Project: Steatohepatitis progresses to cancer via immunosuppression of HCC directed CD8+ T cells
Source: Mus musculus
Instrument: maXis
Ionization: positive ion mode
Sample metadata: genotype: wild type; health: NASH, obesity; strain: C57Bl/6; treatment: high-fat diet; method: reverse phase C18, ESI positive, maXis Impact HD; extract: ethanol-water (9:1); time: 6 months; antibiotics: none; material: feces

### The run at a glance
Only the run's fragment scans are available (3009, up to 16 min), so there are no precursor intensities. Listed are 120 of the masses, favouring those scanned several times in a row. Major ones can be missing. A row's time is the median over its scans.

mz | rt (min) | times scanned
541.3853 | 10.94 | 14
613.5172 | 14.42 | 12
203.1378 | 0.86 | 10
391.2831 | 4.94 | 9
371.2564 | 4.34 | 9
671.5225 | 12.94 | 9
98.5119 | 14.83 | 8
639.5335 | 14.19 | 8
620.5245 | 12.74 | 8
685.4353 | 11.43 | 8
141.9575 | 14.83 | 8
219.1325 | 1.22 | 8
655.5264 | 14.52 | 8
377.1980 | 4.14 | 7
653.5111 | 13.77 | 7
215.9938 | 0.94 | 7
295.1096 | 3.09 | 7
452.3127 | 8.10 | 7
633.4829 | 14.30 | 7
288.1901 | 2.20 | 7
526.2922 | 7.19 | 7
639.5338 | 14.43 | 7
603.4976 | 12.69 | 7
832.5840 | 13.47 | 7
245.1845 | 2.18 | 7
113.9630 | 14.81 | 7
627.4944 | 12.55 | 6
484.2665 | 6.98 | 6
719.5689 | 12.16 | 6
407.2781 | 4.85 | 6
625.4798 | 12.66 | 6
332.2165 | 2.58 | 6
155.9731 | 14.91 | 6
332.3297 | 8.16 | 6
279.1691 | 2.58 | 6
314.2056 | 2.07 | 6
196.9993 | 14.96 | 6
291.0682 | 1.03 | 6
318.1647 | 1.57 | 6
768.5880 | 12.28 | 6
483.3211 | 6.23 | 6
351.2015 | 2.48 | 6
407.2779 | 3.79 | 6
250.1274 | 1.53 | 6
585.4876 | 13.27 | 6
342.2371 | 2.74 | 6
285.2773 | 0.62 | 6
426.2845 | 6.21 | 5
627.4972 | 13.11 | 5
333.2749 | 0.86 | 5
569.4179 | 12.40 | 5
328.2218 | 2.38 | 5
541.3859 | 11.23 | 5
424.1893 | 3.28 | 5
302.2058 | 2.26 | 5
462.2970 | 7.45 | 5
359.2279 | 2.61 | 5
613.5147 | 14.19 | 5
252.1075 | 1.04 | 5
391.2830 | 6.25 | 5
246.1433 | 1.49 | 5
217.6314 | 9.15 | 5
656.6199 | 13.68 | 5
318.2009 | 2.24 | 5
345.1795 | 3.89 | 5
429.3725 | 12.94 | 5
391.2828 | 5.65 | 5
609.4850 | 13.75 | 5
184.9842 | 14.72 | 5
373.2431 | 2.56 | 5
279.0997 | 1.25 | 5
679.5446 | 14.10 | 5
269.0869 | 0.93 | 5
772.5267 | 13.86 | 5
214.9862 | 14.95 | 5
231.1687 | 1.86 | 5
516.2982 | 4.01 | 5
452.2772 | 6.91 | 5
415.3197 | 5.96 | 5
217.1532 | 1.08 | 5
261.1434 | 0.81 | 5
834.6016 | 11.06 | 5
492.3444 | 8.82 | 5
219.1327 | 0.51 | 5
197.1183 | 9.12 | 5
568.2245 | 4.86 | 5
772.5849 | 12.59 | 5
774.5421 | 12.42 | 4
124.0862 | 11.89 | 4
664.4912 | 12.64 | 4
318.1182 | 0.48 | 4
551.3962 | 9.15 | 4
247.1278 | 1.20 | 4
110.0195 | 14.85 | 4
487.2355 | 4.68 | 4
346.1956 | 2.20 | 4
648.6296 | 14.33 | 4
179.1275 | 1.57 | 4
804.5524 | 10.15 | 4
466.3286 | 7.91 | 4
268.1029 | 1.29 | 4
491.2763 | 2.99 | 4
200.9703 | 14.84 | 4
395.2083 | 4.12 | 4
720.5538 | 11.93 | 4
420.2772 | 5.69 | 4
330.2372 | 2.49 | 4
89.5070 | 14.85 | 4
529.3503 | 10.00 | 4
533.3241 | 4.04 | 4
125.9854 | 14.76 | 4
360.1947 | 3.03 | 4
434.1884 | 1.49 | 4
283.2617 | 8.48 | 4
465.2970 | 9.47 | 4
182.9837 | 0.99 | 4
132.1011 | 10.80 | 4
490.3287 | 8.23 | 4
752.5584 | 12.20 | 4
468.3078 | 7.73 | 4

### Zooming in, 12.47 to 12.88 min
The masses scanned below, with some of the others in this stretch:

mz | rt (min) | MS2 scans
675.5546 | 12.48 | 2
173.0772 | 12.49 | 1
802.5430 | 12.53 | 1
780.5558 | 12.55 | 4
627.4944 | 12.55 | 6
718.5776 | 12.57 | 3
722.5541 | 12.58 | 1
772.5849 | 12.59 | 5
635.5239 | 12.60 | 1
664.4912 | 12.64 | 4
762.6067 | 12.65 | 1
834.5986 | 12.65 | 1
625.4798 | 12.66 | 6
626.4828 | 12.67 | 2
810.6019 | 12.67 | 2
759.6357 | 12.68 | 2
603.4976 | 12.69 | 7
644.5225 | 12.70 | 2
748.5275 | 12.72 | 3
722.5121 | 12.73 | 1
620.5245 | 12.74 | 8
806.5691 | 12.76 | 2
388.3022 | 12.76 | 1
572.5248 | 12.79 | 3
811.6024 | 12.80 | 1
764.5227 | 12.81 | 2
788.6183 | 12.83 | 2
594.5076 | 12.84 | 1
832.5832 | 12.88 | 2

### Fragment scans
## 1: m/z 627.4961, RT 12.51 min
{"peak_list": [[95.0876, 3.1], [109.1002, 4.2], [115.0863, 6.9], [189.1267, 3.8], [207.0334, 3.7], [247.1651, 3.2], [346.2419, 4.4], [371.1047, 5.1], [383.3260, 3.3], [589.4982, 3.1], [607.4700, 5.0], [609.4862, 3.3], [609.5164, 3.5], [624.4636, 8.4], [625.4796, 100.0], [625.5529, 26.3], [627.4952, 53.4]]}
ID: Tentative composition C38H68NaO5+. This ion alone may not settle the call.

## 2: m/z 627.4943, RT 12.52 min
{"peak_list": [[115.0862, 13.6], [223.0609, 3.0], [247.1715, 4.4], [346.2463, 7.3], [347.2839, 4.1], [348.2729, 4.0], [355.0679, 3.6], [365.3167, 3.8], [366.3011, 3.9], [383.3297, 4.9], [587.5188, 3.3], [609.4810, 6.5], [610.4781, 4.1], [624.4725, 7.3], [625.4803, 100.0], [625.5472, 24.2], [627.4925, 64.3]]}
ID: Tentative composition C38H68NaO5+. This ion alone may not settle the call.

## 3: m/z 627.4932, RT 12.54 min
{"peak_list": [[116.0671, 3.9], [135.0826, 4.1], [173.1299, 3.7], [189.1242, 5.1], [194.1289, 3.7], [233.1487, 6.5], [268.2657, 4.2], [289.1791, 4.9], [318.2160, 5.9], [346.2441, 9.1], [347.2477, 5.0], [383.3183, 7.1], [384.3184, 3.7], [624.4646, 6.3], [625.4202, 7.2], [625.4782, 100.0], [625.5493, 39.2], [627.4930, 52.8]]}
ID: Tentative composition C38H68NaO5+. This ion alone may not settle the call.

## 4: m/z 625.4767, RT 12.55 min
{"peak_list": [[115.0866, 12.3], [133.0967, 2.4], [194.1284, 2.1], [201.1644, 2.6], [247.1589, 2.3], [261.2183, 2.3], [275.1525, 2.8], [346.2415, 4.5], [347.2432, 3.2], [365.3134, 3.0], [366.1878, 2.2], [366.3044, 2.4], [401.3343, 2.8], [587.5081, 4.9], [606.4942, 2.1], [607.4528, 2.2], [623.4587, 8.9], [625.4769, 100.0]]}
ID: Tentative composition C38H66NaO5+. This ion alone may not settle the call.

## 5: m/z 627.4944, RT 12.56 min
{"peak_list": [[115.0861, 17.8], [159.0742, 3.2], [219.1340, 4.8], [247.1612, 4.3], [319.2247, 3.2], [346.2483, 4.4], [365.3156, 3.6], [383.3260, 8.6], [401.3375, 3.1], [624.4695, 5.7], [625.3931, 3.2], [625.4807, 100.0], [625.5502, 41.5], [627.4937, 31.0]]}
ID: Tentative composition C38H68NaO5+. This ion alone may not settle the call.

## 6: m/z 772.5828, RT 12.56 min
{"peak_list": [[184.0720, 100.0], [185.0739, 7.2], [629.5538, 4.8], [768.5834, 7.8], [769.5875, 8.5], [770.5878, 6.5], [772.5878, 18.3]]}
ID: Ion formula C43H83NO8P+; adduct and structure open. (p = 0.99). Class: Glycerophospholipids.
Assigned peaks:
184.0720 C5H15NO4P+
772.5878 C43H83NO8P+ precursor

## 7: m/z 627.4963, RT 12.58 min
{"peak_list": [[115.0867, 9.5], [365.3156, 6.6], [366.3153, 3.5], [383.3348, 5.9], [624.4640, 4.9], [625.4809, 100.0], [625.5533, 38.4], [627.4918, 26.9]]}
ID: Tentative composition C38H68NaO5+. This ion alone may not settle the call.

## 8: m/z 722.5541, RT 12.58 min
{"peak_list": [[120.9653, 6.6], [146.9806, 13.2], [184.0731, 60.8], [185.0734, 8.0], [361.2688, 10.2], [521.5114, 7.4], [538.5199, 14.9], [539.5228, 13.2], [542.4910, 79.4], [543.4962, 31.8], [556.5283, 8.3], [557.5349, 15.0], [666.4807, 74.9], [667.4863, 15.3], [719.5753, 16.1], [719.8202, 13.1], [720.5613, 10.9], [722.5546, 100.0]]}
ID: Mass differences fit C6H12O6 to 542.4910.

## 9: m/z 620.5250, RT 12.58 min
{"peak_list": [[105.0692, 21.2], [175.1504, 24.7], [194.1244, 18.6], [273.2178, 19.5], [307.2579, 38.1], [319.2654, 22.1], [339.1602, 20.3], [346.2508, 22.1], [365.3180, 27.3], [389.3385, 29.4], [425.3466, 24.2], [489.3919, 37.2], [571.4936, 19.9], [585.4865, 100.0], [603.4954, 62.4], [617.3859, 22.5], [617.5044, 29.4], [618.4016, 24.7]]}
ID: Tentative composition C38H70NO5+.

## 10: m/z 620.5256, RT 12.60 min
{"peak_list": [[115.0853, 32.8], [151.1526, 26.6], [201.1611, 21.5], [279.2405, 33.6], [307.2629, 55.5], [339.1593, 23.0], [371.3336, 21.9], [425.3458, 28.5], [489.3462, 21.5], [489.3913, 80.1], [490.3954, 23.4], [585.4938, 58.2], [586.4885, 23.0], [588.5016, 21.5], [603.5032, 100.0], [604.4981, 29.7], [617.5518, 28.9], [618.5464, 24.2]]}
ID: Tentative composition C38H70NO5+. A better scan would help confirm this.

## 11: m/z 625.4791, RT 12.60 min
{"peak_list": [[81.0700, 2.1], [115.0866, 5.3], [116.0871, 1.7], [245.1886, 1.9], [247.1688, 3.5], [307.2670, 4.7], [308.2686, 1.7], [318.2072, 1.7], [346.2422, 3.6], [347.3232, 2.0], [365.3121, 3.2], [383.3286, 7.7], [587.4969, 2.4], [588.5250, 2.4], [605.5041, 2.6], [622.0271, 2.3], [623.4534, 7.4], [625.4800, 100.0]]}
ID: Tentative composition C38H66NaO5+. This ion alone may not settle the call.

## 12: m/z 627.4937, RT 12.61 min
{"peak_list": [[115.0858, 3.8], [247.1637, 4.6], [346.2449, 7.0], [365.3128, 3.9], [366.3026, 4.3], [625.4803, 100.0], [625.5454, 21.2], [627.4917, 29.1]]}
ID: Tentative composition C38H68NaO5+. This ion alone may not settle the call.

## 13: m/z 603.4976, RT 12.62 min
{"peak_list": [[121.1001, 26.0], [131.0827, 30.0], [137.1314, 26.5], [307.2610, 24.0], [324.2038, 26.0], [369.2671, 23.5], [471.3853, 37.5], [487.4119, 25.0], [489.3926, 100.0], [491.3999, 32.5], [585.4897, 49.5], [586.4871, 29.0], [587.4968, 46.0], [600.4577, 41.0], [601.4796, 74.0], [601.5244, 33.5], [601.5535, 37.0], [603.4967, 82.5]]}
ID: Tentative composition C38H67O5+.

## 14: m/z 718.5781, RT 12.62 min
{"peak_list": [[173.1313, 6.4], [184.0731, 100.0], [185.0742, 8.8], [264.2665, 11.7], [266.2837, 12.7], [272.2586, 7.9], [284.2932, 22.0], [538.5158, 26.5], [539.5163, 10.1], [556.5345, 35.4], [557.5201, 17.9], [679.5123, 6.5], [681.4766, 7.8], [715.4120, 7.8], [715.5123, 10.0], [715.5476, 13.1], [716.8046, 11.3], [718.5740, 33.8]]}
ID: Mass differences fit C6H12O6 to 538.5158. Small ions: 173.1313 C13H17+.

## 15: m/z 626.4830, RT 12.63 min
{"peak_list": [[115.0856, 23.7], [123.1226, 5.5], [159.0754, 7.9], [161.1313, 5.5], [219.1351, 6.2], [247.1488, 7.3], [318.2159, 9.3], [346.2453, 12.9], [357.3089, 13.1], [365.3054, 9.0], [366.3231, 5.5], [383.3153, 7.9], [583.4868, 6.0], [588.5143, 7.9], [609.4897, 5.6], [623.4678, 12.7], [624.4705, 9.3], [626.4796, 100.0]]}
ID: Small ions: 161.1313 C12H17+, 115.0856 C5H11N2O+.

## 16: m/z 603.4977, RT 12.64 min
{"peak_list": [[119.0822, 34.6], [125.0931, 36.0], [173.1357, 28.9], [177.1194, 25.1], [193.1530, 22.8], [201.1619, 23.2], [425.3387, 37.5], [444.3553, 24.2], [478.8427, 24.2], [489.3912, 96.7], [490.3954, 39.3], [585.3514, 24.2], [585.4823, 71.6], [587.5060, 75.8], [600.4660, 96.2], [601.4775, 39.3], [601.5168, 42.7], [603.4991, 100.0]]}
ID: Tentative composition C38H67O5+.

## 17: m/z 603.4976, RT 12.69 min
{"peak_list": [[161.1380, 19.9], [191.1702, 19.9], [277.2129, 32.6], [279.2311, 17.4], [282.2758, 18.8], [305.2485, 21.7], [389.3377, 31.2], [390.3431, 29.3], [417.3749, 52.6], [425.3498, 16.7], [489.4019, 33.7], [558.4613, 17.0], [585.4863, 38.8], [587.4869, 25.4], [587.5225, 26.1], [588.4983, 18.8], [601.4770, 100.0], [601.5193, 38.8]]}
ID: Mass differences fit H2O to 585.4863. Small ions: 161.1380 C6H17N4O+.

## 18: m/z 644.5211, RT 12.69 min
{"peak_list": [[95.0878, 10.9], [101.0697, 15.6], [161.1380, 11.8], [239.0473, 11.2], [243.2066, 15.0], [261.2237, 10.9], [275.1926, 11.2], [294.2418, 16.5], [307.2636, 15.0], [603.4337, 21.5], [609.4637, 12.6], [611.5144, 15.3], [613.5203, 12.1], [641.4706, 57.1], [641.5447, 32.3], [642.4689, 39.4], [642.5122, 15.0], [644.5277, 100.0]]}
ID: Small ions: 161.1380 C6H17N4O+, 101.0697 C4H9N2O+.

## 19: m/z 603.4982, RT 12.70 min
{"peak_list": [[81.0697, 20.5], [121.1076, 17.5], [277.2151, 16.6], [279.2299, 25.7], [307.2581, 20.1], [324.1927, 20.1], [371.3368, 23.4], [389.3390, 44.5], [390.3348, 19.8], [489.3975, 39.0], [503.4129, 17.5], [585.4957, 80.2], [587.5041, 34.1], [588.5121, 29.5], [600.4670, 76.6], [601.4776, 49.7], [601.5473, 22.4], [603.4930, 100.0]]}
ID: Tentative composition C38H67O5+. A better scan would help confirm this.

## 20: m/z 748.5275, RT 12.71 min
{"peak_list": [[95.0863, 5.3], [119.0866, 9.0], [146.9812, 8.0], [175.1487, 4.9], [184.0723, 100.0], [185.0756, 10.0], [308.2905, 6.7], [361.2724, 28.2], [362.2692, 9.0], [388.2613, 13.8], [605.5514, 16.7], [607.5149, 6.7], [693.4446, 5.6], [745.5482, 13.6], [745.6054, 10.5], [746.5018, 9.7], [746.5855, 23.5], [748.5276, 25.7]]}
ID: Tentative composition C43H75NO7P+. (p = 0.83). Class: Glycerophospholipids.
Assigned peaks:
184.0723 C5H15NO4P+
361.2724 C23H37O3+
362.2692 C22H36NO3+
748.5276 C43H75NO7P+ precursor

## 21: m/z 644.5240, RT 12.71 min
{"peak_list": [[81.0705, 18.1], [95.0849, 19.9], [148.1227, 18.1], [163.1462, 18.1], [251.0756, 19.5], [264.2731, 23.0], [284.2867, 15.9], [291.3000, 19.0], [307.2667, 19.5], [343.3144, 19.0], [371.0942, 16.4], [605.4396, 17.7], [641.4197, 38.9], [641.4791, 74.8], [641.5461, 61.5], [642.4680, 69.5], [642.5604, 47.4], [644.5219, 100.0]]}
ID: Tentative composition C40H70NO5+. This ion alone may not settle the call. Much of the strong signal is not assigned to this ion.

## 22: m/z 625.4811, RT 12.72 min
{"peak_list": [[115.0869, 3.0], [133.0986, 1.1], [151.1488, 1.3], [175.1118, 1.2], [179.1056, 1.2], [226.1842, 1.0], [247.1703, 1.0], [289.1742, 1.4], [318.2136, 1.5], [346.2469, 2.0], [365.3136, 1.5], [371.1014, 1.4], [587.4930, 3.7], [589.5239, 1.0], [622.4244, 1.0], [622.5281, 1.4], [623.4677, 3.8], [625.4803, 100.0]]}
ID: Tentative composition C38H66NaO5+. This ion alone may not settle the call.

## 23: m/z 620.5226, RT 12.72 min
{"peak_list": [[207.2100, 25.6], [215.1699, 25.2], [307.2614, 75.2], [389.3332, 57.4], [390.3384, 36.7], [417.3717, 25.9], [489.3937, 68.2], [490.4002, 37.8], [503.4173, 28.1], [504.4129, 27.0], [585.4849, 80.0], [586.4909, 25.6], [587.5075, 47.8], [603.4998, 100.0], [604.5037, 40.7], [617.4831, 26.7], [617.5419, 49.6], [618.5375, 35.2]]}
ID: Tentative composition C38H70NO5+.

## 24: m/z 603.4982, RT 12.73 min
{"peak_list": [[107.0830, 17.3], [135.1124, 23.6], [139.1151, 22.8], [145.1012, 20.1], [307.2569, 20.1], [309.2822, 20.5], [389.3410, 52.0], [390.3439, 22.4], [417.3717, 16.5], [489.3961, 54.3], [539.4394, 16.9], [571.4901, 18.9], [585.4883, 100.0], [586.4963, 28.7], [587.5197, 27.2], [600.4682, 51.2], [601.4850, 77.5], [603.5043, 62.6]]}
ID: Mass differences fit H2O to 585.4883. Small ions: 145.1012 C11H13+.

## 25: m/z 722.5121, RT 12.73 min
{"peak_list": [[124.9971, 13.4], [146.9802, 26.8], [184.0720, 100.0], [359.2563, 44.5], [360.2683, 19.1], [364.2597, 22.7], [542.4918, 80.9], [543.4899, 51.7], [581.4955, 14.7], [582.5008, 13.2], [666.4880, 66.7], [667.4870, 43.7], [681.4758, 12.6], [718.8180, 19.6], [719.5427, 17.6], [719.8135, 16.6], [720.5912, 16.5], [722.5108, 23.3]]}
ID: Tentative composition C41H73NO7P+. (p = 0.65). Class: Glycerophospholipids.
Assigned peaks:
184.0720 C5H15NO4P+
359.2563 C23H35O3+
360.2683 C26H34N+
542.4918 C36H64NO2+
582.5008 C35H69NO3P+
667.4870 C38H70NO6P+•
722.5108 C41H73NO7P+ precursor

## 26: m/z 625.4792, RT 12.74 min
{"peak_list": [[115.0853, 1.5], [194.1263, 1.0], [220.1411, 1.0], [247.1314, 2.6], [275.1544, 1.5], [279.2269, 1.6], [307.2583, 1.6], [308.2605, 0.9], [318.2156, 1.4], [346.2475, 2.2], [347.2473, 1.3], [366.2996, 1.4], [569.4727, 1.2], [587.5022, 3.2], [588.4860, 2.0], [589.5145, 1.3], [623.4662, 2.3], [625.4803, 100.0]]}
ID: Tentative composition C38H66NaO5+. This ion alone may not settle the call.

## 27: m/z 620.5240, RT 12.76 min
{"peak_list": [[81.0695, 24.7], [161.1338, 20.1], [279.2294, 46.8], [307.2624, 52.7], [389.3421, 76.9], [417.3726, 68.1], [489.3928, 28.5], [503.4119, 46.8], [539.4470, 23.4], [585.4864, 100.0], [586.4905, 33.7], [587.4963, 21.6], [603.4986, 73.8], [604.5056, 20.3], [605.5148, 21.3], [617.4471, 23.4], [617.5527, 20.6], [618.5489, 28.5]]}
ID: Tentative composition C38H70NO5+. (p = 0.64).
Assigned peaks:
81.0695 C6H9+
279.2294 C18H31O2+
307.2624 C20H35O2+
389.3421 C26H45O2+
417.3726 C28H49O2+
489.3928 C31H53O4+
539.4470 C36H59O3+
585.4864 C38H65O4+ (H2O + NH3 lost)
603.4986 C38H67O5+ (NH3 lost)
604.5056 C38H68O5+•

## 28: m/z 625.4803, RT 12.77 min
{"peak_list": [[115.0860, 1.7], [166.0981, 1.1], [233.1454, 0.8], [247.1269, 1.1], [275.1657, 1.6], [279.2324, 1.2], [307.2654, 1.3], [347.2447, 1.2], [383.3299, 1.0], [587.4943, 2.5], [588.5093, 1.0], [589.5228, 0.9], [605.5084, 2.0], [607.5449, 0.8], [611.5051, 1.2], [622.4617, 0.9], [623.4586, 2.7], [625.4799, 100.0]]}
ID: Ion formula C38H66NaO5+; adduct and structure open. This ion alone may not settle the call.

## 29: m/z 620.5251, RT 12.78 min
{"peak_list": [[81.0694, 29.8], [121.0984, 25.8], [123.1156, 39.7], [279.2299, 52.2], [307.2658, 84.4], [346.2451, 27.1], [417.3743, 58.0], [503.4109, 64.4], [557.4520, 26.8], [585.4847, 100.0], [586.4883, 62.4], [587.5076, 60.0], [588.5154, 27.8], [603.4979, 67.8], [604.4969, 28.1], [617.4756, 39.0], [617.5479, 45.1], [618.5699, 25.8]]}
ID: Tentative composition C38H70NO5+.

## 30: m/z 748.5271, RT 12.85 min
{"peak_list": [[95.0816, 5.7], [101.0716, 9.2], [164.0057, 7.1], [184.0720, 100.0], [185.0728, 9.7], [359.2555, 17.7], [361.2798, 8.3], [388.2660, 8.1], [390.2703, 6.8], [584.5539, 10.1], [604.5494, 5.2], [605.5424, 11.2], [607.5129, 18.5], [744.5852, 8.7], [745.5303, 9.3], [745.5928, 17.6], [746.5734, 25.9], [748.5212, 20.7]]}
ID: Tentative composition C43H75NO7P+. (p = 0.86).
Assigned peaks:
184.0720 C5H15NO4P+
359.2555 C23H35O3+
584.5539 C40H72O2+•
748.5212 C43H75NO7P+ precursor

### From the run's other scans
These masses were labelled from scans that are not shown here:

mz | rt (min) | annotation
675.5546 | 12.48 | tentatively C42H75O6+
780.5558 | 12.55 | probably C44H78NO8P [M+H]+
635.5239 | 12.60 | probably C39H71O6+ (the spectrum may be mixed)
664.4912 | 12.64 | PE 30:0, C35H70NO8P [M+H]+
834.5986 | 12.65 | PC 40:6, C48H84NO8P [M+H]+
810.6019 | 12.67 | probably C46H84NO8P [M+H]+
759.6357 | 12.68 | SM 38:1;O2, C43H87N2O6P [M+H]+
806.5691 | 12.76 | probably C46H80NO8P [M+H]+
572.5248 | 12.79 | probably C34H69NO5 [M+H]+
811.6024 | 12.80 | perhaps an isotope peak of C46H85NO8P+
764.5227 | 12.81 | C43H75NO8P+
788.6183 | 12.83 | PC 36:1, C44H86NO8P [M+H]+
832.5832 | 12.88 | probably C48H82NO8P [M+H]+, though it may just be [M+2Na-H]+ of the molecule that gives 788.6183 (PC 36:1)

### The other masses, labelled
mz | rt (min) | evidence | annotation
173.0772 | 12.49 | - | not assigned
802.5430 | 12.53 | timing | probably [M+Na]+ of the molecule that gives 780.5558 (C44H78NO8P)
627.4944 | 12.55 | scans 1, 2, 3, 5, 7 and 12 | tentatively C38H68NaO5+
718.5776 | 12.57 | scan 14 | not assigned
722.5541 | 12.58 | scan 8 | not assigned
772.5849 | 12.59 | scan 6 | C43H83NO8P+
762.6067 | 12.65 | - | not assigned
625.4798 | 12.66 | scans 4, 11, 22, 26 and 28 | tentatively C38H66NaO5+
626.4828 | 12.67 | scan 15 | not assigned
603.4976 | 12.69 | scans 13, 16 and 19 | tentatively C38H67O5+
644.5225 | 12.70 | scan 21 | tentatively C40H70NO5+ (the spectrum may be mixed)
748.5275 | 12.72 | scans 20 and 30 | tentatively C43H75NO7P+
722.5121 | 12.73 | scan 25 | tentatively C41H73NO7P+
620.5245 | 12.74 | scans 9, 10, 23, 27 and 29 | tentatively C38H70NO5+
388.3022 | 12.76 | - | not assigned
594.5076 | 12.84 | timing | probably [M+Na]+ of the molecule that gives 572.5248 (C34H69NO5)

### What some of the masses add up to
- At 12.55 min, 2 masses probably come from one molecule, C44H78NO8P: 780.5558 [M+H]+ and 802.5430 [M+Na]+.
- At 12.79 min, 2 masses probably come from one molecule, C34H69NO5: 572.5248 [M+H]+ and 594.5076 [M+Na]+.